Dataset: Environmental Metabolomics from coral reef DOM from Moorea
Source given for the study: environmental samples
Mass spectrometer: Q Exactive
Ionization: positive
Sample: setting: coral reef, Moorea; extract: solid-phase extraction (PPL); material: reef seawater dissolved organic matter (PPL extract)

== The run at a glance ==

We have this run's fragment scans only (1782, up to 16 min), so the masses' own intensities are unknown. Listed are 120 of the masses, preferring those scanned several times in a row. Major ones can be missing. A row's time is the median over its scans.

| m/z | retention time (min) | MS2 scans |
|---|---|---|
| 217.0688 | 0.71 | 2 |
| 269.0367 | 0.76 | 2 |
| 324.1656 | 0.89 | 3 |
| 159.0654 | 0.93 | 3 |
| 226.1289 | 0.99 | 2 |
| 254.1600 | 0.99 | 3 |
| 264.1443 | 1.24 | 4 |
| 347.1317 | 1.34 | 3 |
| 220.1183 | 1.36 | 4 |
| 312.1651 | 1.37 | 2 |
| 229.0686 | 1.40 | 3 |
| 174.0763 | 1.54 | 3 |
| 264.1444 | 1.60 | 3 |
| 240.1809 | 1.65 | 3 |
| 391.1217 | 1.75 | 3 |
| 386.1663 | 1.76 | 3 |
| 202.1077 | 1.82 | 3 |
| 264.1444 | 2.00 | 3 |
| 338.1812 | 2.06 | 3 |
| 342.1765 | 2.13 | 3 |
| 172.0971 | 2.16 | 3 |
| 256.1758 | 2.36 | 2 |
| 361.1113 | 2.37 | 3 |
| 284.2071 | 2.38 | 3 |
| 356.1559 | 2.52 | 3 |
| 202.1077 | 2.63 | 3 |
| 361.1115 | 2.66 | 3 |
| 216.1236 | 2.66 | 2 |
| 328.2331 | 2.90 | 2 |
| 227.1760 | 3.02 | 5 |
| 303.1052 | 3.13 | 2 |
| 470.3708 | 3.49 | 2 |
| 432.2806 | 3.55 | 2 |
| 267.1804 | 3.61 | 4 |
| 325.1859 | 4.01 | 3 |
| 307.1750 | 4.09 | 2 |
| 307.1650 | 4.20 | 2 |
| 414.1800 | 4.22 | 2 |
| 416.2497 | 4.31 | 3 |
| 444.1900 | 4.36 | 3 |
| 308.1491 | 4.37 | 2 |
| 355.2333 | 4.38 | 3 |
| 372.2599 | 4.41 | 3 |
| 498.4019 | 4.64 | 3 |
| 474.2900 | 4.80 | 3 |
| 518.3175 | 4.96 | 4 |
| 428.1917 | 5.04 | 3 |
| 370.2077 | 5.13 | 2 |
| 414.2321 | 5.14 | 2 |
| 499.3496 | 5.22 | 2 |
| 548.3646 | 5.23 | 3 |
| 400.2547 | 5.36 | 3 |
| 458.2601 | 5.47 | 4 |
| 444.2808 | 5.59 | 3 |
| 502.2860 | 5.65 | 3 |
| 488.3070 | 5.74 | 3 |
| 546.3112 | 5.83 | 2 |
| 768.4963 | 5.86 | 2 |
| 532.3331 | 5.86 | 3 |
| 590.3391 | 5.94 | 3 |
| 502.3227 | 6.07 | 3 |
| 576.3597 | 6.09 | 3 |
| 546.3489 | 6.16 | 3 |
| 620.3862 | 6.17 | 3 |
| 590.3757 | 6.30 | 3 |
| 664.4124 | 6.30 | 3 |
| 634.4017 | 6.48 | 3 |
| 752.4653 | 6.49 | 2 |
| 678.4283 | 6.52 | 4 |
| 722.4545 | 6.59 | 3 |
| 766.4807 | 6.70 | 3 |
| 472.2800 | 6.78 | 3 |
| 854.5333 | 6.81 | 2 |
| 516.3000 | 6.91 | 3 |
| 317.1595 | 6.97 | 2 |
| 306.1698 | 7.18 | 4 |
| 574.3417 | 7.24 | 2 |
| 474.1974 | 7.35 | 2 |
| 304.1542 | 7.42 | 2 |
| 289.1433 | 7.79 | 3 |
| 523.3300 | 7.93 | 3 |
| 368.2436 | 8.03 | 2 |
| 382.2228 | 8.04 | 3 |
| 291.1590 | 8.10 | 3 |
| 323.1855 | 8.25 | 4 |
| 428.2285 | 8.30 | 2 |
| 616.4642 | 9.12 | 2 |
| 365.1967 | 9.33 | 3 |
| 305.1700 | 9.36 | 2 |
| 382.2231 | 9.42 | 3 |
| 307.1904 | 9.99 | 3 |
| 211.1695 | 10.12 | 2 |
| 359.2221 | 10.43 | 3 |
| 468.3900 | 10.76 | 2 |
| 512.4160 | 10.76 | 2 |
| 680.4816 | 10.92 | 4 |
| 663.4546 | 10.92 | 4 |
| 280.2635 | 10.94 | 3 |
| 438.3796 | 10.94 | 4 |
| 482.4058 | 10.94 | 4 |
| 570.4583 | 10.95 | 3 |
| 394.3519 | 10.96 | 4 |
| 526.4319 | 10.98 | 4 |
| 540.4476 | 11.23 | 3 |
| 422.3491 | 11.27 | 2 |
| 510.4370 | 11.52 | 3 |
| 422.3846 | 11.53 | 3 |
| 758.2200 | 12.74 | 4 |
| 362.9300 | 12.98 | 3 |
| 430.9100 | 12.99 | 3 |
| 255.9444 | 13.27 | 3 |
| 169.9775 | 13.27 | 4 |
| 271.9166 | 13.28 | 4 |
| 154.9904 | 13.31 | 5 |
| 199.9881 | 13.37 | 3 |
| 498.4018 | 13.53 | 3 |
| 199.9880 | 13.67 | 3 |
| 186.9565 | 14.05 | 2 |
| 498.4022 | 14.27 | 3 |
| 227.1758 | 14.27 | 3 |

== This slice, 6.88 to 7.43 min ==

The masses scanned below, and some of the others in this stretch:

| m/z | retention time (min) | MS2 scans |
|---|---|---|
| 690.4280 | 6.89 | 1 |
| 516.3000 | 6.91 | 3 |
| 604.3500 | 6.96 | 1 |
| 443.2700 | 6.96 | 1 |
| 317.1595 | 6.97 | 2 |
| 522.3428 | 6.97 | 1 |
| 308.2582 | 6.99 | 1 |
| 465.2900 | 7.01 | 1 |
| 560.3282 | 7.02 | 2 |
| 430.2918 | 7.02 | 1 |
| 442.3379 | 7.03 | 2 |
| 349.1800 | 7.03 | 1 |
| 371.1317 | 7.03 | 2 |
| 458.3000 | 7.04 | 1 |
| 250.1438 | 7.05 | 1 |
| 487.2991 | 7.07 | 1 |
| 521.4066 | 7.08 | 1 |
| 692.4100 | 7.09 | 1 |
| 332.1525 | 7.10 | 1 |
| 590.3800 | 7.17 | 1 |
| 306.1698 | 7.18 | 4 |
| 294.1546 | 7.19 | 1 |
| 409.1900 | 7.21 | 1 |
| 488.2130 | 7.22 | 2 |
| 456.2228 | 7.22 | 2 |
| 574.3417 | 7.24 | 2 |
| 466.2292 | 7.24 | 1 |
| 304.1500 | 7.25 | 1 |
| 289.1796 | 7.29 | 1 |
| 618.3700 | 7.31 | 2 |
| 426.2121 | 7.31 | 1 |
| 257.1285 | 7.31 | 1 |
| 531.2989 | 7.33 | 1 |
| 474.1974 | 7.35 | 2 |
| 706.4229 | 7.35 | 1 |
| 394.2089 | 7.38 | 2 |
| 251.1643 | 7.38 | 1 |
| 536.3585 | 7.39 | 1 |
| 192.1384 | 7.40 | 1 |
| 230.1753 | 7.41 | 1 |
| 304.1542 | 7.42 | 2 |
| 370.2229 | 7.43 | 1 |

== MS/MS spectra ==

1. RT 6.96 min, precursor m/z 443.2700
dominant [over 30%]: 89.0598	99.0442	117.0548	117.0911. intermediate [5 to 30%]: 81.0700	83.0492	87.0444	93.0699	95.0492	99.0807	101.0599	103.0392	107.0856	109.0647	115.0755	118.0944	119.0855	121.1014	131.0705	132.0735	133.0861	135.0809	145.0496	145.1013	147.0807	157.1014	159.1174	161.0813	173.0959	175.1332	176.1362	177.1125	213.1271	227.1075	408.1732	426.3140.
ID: By mass alone: 161.0813 C7H13O4+, 159.1174 C12H15+, 157.1014 C12H13+, 145.1013 C11H13+, 145.0496 C6H9O4+, 135.0809 C9H11O+, 133.0861 C6H13O3+, 131.0705 C6H11O3+, 121.1014 C9H13+, 119.0855 C9H11+, 117.0911 C6H13O2+, 117.0548 C5H9O3+, 115.0755 C6H11O2+, 109.0647 C7H9O+, 107.0856 C8H11+, 103.0392 C4H7O3+, 101.0599 C5H9O2+, 99.0807 C6H11O+, 99.0442 C5H7O2+, 95.0492 C6H7O+, 93.0699 C7H9+, 89.0598 C4H9O2+, 87.0444 C4H7O2+, 83.0492 C5H7O+, 81.0700 C6H9+. No confident formula. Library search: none.

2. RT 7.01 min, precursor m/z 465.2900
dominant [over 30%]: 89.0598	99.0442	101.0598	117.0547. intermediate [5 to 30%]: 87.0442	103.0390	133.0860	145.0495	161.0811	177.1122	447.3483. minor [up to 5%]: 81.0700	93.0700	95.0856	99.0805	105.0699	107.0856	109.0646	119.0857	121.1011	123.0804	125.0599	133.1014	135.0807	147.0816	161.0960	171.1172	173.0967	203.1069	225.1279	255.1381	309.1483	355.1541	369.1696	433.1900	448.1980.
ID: By mass alone: 161.0811 C7H13O4+, 145.0495 C6H9O4+, 133.0860 C6H13O3+, 117.0547 C5H9O3+, 103.0390 C4H7O3+, 101.0598 C5H9O2+, 99.0442 C5H7O2+, 89.0598 C4H9O2+, 87.0442 C4H7O2+. Candidate ion formulas, none certain: C23H47O5P2+, score 0.11. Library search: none.

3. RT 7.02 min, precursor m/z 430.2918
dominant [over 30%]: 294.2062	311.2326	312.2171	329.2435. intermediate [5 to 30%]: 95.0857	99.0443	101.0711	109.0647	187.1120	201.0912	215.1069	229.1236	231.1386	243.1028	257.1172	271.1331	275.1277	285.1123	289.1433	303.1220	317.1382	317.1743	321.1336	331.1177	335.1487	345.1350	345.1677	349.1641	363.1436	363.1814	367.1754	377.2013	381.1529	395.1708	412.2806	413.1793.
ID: Ion formula probably C21H40N3O6+.

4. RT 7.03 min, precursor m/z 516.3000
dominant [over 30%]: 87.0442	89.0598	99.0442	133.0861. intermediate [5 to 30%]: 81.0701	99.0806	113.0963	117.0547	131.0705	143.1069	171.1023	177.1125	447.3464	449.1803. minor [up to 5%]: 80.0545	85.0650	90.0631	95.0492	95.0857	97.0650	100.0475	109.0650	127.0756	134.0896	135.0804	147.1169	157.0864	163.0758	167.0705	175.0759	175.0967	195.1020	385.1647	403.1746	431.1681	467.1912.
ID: Ion formula probably C26H46NO7S+. Estimated probability 0.56.
Peak assignments: 195.1020 = C11H15O3+ | 175.0967 = C8H15O4+ | 171.1023 = C9H15O3+ | 163.0758 = C10H11O2+ | 143.1069 = C8H15O2+ | 135.0804 = C9H11O+ | 131.0705 = C6H11O3+ | 117.0547 = C5H9O3+ | 113.0963 = C7H13O+ | 109.0650 = C7H9O+ | 99.0806 = C6H11O+ | 99.0442 = C5H7O2+ | 95.0857 = C7H11+ | 95.0492 = C6H7O+ | 87.0442 = C4H7O2+ | 81.0701 = C6H9+

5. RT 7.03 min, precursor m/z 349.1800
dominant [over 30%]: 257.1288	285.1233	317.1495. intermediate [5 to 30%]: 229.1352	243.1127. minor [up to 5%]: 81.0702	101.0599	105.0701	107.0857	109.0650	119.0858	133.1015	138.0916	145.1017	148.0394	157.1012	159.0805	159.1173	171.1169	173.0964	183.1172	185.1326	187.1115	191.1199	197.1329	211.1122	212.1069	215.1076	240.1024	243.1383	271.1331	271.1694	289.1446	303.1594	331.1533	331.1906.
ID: Reads as metal adduct ion. Estimated probability 0.55.

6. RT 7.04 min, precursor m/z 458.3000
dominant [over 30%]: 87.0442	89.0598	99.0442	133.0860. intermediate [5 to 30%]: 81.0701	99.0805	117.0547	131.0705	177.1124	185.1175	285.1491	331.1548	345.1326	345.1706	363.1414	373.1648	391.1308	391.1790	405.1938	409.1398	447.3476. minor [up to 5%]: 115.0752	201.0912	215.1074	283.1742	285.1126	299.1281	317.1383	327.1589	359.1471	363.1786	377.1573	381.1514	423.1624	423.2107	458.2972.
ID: By mass alone: 133.0860 C6H13O3+, 131.0705 C6H11O3+, 117.0547 C5H9O3+, 99.0805 C6H11O+, 99.0442 C5H7O2+, 89.0598 C4H9O2+, 87.0442 C4H7O2+, 81.0701 C6H9+. No confident formula. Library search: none.

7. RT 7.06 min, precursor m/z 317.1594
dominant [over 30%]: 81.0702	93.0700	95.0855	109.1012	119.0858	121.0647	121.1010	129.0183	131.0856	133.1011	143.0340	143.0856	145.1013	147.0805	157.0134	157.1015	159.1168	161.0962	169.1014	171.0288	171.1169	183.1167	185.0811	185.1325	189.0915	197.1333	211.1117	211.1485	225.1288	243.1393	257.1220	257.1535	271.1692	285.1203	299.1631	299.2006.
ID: Ion formula probably C15H25O7+. Estimated probability 0.57.
Peak assignments: 189.0915 = C12H13O2+ | 185.1325 = C14H17+ | 185.0811 = C9H13O4+ | 183.1167 = C14H15+ | 171.1169 = C13H15+ | 171.0288 = C7H7O5+ | 169.1014 = C13H13+ | 161.0962 = C11H13O+ | 159.1168 = C12H15+ | 157.1015 = C12H13+ | 157.0134 = C6H5O5+ | 147.0805 = C10H11O+ | 145.1013 = C11H13+ | 143.0856 = C11H11+ | 143.0340 = C6H7O4+ | 133.1011 = C10H13+ | 131.0856 = C10H11+ | 129.0183 = C5H5O4+ | 121.1010 = C9H13+ | 121.0647 = C8H9O+ | 119.0858 = C9H11+ | 109.1012 = C8H13+ | 95.0855 = C7H11+ | 93.0700 = C7H9+ | 81.0702 = C6H9+

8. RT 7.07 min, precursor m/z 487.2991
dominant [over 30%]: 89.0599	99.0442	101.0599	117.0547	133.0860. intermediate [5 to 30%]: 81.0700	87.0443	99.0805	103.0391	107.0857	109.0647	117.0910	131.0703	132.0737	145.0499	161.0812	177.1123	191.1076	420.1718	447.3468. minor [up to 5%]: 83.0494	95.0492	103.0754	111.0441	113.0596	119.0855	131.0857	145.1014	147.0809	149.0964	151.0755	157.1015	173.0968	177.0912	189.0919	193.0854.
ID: By mass alone: 161.0812 C7H13O4+, 145.0499 C6H9O4+, 133.0860 C6H13O3+, 131.0703 C6H11O3+, 117.0910 C6H13O2+, 117.0547 C5H9O3+, 109.0647 C7H9O+, 107.0857 C8H11+, 103.0391 C4H7O3+, 101.0599 C5H9O2+, 99.0805 C6H11O+, 99.0442 C5H7O2+, 89.0599 C4H9O2+, 87.0443 C4H7O2+, 81.0700 C6H9+. No confident formula. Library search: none.

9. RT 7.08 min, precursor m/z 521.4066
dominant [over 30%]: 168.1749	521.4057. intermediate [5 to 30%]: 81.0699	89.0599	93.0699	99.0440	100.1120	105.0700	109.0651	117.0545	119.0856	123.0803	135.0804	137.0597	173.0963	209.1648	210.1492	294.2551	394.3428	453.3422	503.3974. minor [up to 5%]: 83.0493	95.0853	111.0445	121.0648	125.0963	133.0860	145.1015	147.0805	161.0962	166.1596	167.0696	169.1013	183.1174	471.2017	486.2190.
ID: Likely formula C29H52N4O4 ([M+H]+, ion C29H53N4O4+). Estimated probability 0.84.
Peak assignments: 521.4057 = C29H53N4O4+ precursor | 503.3974 = C29H51N4O3+ | 394.3428 = C23H44N3O2+ | 294.2551 = C17H32N3O+ | 210.1492 = C12H20NO2+ | 209.1648 = C12H21N2O+ | 183.1174 = C14H15+ | 173.0963 = C12H13O+ | 169.1013 = C13H13+ | 168.1749 = C11H22N+ | 167.0696 = C9H11O3+ | 166.1596 = C11H20N+ | 161.0962 = C11H13O+ | 147.0805 = C10H11O+ | 145.1015 = C11H13+ | 137.0597 = C8H9O2+ | 135.0804 = C9H11O+ | 125.0963 = C8H13O+ | 123.0803 = C8H11O+ | 121.0648 = C8H9O+ | 119.0856 = C9H11+ | 117.0545 = C5H9O3+ | 111.0445 = C6H7O2+ | 109.0651 = C7H9O+ | 105.0700 = C8H9+ | 100.1120 = C6H14N+ | 99.0440 = C5H7O2+ | 95.0853 = C7H11+ | 93.0699 = C7H9+ | 83.0493 = C5H7O+ | 81.0699 = C6H9+

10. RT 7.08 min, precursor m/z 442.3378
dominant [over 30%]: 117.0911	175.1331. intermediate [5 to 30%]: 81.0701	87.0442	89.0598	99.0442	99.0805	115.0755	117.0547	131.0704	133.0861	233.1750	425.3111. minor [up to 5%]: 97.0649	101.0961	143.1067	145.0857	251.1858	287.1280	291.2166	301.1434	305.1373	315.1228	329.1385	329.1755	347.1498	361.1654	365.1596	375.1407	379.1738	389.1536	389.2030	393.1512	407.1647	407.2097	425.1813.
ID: Tentatively PPG (7), CC(O)COC(C)COC(C)COC(C)COC(C)COC(C)COC(C)CO or a related isomer (C21H44O8, [M+NH4]+). Estimated probability 0.56.
Candidates for C21H44O8 [M+NH4]+, with the chance of each: PPG (7), CC(O)COC(C)COC(C)COC(C)COC(C)COC(C)COC(C)CO: 8% | OCCCOCCCOCCCOCCCOCCCOCCCOCCCO: 3% | other: 89%
Peak assignments: 425.3111 = C21H45O8+ | 251.1858 = C12H27O5+ | 233.1750 = C12H25O4+ | 175.1331 = C9H19O3+ | 143.1067 = C8H15O2+ | 133.0861 = C6H13O3+ | 131.0704 = C6H11O3+ | 117.0911 = C6H13O2+ | 117.0547 = C5H9O3+ | 115.0755 = C6H11O2+ | 101.0961 = C6H13O+ | 99.0805 = C6H11O+ | 99.0442 = C5H7O2+ | 89.0598 = C4H9O2+ | 87.0442 = C4H7O2+ | 81.0701 = C6H9+

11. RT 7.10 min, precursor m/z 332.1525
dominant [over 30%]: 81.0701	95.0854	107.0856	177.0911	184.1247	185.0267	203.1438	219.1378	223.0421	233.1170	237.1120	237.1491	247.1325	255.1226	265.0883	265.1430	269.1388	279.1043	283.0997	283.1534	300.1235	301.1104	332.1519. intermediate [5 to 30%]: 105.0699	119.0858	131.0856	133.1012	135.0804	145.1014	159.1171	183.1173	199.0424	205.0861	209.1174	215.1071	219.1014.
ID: Probably not a sample metabolite as such: calcium adduct ion, CaC15H24N4O2+. Estimated probability 0.53.

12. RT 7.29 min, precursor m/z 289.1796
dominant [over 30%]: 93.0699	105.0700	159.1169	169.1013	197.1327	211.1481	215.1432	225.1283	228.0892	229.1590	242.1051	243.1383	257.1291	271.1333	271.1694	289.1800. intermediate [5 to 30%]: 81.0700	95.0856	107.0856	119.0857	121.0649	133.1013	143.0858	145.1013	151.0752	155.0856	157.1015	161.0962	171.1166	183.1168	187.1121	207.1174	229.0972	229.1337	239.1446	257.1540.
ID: Ion formula probably C18H25O3+. Estimated probability 0.72.
Peak assignments: 289.1800 = C18H25O3+ precursor | 271.1694 = C18H23O2+ | 257.1540 = C17H21O2+ | 243.1383 = C16H19O2+ | 229.1590 = C16H21O+ | 225.1283 = C16H17O+ | 215.1432 = C15H19O+ | 211.1481 = C16H19+ | 207.1174 = C16H15+ | 197.1327 = C15H17+ | 187.1121 = C13H15O+ | 183.1168 = C14H15+ | 171.1166 = C13H15+ | 169.1013 = C13H13+ | 161.0962 = C11H13O+ | 159.1169 = C12H15+ | 157.1015 = C12H13+ | 155.0856 = C12H11+ | 151.0752 = C9H11O2+ | 145.1013 = C11H13+ | 143.0858 = C11H11+ | 133.1013 = C10H13+ | 121.0649 = C8H9O+ | 119.0857 = C9H11+ | 107.0856 = C8H11+ | 105.0700 = C8H9+ | 95.0856 = C7H11+ | 93.0699 = C7H9+ | 81.0700 = C6H9+

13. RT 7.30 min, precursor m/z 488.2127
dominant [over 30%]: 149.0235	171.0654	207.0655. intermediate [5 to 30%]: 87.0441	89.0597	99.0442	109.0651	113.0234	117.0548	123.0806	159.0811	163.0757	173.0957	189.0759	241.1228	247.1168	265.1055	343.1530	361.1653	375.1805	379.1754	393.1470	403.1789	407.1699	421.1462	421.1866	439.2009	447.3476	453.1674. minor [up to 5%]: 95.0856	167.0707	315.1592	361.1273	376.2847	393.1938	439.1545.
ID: Likely formula C22H30O11 ([M+NH4]+, ion C22H34NO11+). Estimated probability 0.87. Likely class: Carboxylic acids and derivatives.
Peak assignments: 407.1699 = C21H27O8+ | 379.1754 = C20H27O7+ | 375.1805 = C21H27O6+ | 361.1653 = C20H25O6+ | 315.1592 = C19H23O4+ | 241.1228 = C16H17O2+ | 207.0655 = C11H11O4+ | 189.0759 = C8H13O5+ | 173.0957 = C12H13O+ | 171.0654 = C8H11O4+ | 167.0707 = C9H11O3+ | 163.0757 = C10H11O2+ | 159.0811 = C11H11O+ | 149.0235 = C8H5O3+ | 123.0806 = C8H11O+ | 117.0548 = C5H9O3+ | 113.0234 = C5H5O3+ | 109.0651 = C7H9O+ | 99.0442 = C5H7O2+ | 95.0856 = C7H11+ | 89.0597 = C4H9O2+ | 87.0441 = C4H7O2+

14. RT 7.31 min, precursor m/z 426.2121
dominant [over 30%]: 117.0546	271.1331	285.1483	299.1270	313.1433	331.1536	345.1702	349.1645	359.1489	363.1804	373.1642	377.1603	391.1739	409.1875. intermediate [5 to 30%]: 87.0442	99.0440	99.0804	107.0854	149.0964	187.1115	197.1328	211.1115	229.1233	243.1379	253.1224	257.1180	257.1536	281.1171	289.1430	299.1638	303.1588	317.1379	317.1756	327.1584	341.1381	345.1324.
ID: Likely formula C21H28O8 ([M+NH4]+, ion C21H32NO8+). Estimated probability 0.94.
Peak assignments: 409.1875 = C21H29O8+ | 377.1603 = C20H25O7+ | 373.1642 = C21H25O6+ | 363.1804 = C20H27O6+ | 359.1489 = C20H23O6+ | 349.1645 = C19H25O6+ | 345.1702 = C20H25O5+ | 341.1381 = C20H21O5+ | 331.1536 = C19H23O5+ | 327.1584 = C20H23O4+ | 317.1756 = C19H25O4+ | 317.1379 = C18H21O5+ | 313.1433 = C19H21O4+ | 303.1588 = C18H23O4+ | 299.1638 = C19H23O3+ | 289.1430 = C17H21O4+ | 285.1483 = C18H21O3+ | 281.1171 = C18H17O3+ | 257.1536 = C17H21O2+ | 243.1379 = C16H19O2+ | 229.1233 = C15H17O2+ | 211.1115 = C15H15O+ | 197.1328 = C15H17+ | 187.1115 = C13H15O+ | 149.0964 = C10H13O+ | 117.0546 = C5H9O3+ | 107.0854 = C8H11+ | 99.0804 = C6H11O+ | 99.0440 = C5H7O2+ | 87.0442 = C4H7O2+

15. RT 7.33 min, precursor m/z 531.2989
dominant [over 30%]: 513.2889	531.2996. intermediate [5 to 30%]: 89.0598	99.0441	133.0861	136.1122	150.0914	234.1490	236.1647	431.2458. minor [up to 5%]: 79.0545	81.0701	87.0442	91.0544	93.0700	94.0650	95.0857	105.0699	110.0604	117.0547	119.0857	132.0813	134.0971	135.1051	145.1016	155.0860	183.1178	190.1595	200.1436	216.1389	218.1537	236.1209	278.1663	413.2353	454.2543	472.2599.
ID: Losses from the precursor: H2O to 513.2889. By mass alone: 155.0860 C12H11+, 150.0914 C9H12NO+, 145.1016 C11H13+, 136.1122 C9H14N+, 134.0971 C9H12N+, 133.0861 C6H13O3+, 132.0813 C9H10N+, 119.0857 C9H11+, 117.0547 C5H9O3+, 110.0604 C6H8NO+, 105.0699 C8H9+, 99.0441 C5H7O2+, 95.0857 C7H11+, 94.0650 C6H8N+, 93.0700 C7H9+, 91.0544 C7H7+, 89.0598 C4H9O2+, 87.0442 C4H7O2+, 81.0701 C6H9+, 79.0545 C6H7+. No confident formula. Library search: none.

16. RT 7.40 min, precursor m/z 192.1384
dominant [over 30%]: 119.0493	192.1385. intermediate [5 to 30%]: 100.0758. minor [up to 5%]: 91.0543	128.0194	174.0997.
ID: Tentatively DEET, CCN(CC)C(=O)c1cccc(C)c1 (C12H17NO, [M+H]+). Estimated probability 0.52. Likely class: Benzene and substituted derivatives.
Candidates for C12H17NO [M+H]+, with the chance of each: DEET, CCN(CC)C(=O)c1cccc(C)c1: 52% | other: 48%
Peak assignments: 192.1385 = C12H18NO+ precursor | 119.0493 = C8H7O+ | 100.0758 = C5H10NO+ | 91.0543 = C7H7+

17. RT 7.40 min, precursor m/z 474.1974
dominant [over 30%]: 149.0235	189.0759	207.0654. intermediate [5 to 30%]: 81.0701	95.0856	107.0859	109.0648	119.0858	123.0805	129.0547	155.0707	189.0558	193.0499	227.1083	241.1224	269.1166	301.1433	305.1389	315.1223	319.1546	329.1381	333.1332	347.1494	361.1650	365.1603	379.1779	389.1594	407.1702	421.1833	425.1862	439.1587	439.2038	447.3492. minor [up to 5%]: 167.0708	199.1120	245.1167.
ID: Ion formula probably C21H32NO11+. Estimated probability 0.72.
Peak assignments: 365.1603 = C19H25O7+ | 361.1650 = C20H25O6+ | 347.1494 = C19H23O6+ | 333.1332 = C18H21O6+ | 329.1381 = C19H21O5+ | 319.1546 = C18H23O5+ | 315.1223 = C18H19O5+ | 305.1389 = C17H21O5+ | 301.1433 = C18H21O4+ | 245.1167 = C15H17O3+ | 241.1224 = C16H17O2+ | 207.0654 = C11H11O4+ | 199.1120 = C14H15O+ | 193.0499 = C10H9O4+ | 189.0759 = C8H13O5+ | 189.0558 = C11H9O3+ | 167.0708 = C9H11O3+ | 155.0707 = C8H11O3+ | 149.0235 = C8H5O3+ | 129.0547 = C6H9O3+ | 123.0805 = C8H11O+ | 119.0858 = C9H11+ | 109.0648 = C7H9O+ | 107.0859 = C8H11+ | 95.0856 = C7H11+ | 81.0701 = C6H9+

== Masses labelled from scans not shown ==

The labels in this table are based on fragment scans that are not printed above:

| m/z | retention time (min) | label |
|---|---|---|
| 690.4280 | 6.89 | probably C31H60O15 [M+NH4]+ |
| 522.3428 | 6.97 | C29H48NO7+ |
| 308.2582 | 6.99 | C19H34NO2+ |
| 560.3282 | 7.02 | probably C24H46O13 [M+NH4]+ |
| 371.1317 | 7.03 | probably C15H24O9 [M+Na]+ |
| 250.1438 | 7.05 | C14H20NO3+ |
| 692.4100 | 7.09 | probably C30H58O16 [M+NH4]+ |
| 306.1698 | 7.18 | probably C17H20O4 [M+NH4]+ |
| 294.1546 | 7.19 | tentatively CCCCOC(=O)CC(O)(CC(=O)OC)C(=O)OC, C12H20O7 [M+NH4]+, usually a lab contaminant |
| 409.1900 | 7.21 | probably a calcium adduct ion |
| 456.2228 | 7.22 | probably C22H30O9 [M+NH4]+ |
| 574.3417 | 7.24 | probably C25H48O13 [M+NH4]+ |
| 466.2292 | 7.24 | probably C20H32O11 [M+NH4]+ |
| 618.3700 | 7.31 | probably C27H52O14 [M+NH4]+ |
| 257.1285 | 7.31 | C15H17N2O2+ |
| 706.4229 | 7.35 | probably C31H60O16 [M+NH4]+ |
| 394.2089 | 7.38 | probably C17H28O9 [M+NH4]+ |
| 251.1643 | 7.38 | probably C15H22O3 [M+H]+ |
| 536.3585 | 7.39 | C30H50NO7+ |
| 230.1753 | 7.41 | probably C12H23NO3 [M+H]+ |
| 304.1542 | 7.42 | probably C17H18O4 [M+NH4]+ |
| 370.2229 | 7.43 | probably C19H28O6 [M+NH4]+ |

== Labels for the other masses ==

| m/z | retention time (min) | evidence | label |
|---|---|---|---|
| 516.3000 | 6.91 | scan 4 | tentatively C26H46NO7S+ |
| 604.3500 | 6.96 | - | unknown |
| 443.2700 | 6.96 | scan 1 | unknown |
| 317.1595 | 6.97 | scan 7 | tentatively C15H25O7+ |
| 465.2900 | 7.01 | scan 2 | unknown |
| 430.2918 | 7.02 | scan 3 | tentatively C21H40N3O6+ |
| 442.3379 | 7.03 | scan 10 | tentatively PPG (7) or an isomer, C21H44O8 [M+NH4]+, usually a lab contaminant |
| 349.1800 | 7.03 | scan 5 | probably a metal adduct ion |
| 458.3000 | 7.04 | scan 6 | unknown |
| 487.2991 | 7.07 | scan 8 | unknown |
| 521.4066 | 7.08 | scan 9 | probably C29H52N4O4 [M+H]+ |
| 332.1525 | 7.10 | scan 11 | probably a calcium adduct ion |
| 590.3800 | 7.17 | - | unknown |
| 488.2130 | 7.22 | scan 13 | probably C22H30O11 [M+NH4]+ |
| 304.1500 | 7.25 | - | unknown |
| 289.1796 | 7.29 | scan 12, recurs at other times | tentatively C18H25O3+ (perhaps background, or a peak's tail) |
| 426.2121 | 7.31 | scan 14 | probably C21H28O8 [M+NH4]+ |
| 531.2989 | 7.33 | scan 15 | unknown |
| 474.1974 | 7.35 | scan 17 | tentatively C21H32NO11+ |
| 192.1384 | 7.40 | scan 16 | tentatively DEET, C12H17NO [M+H]+ |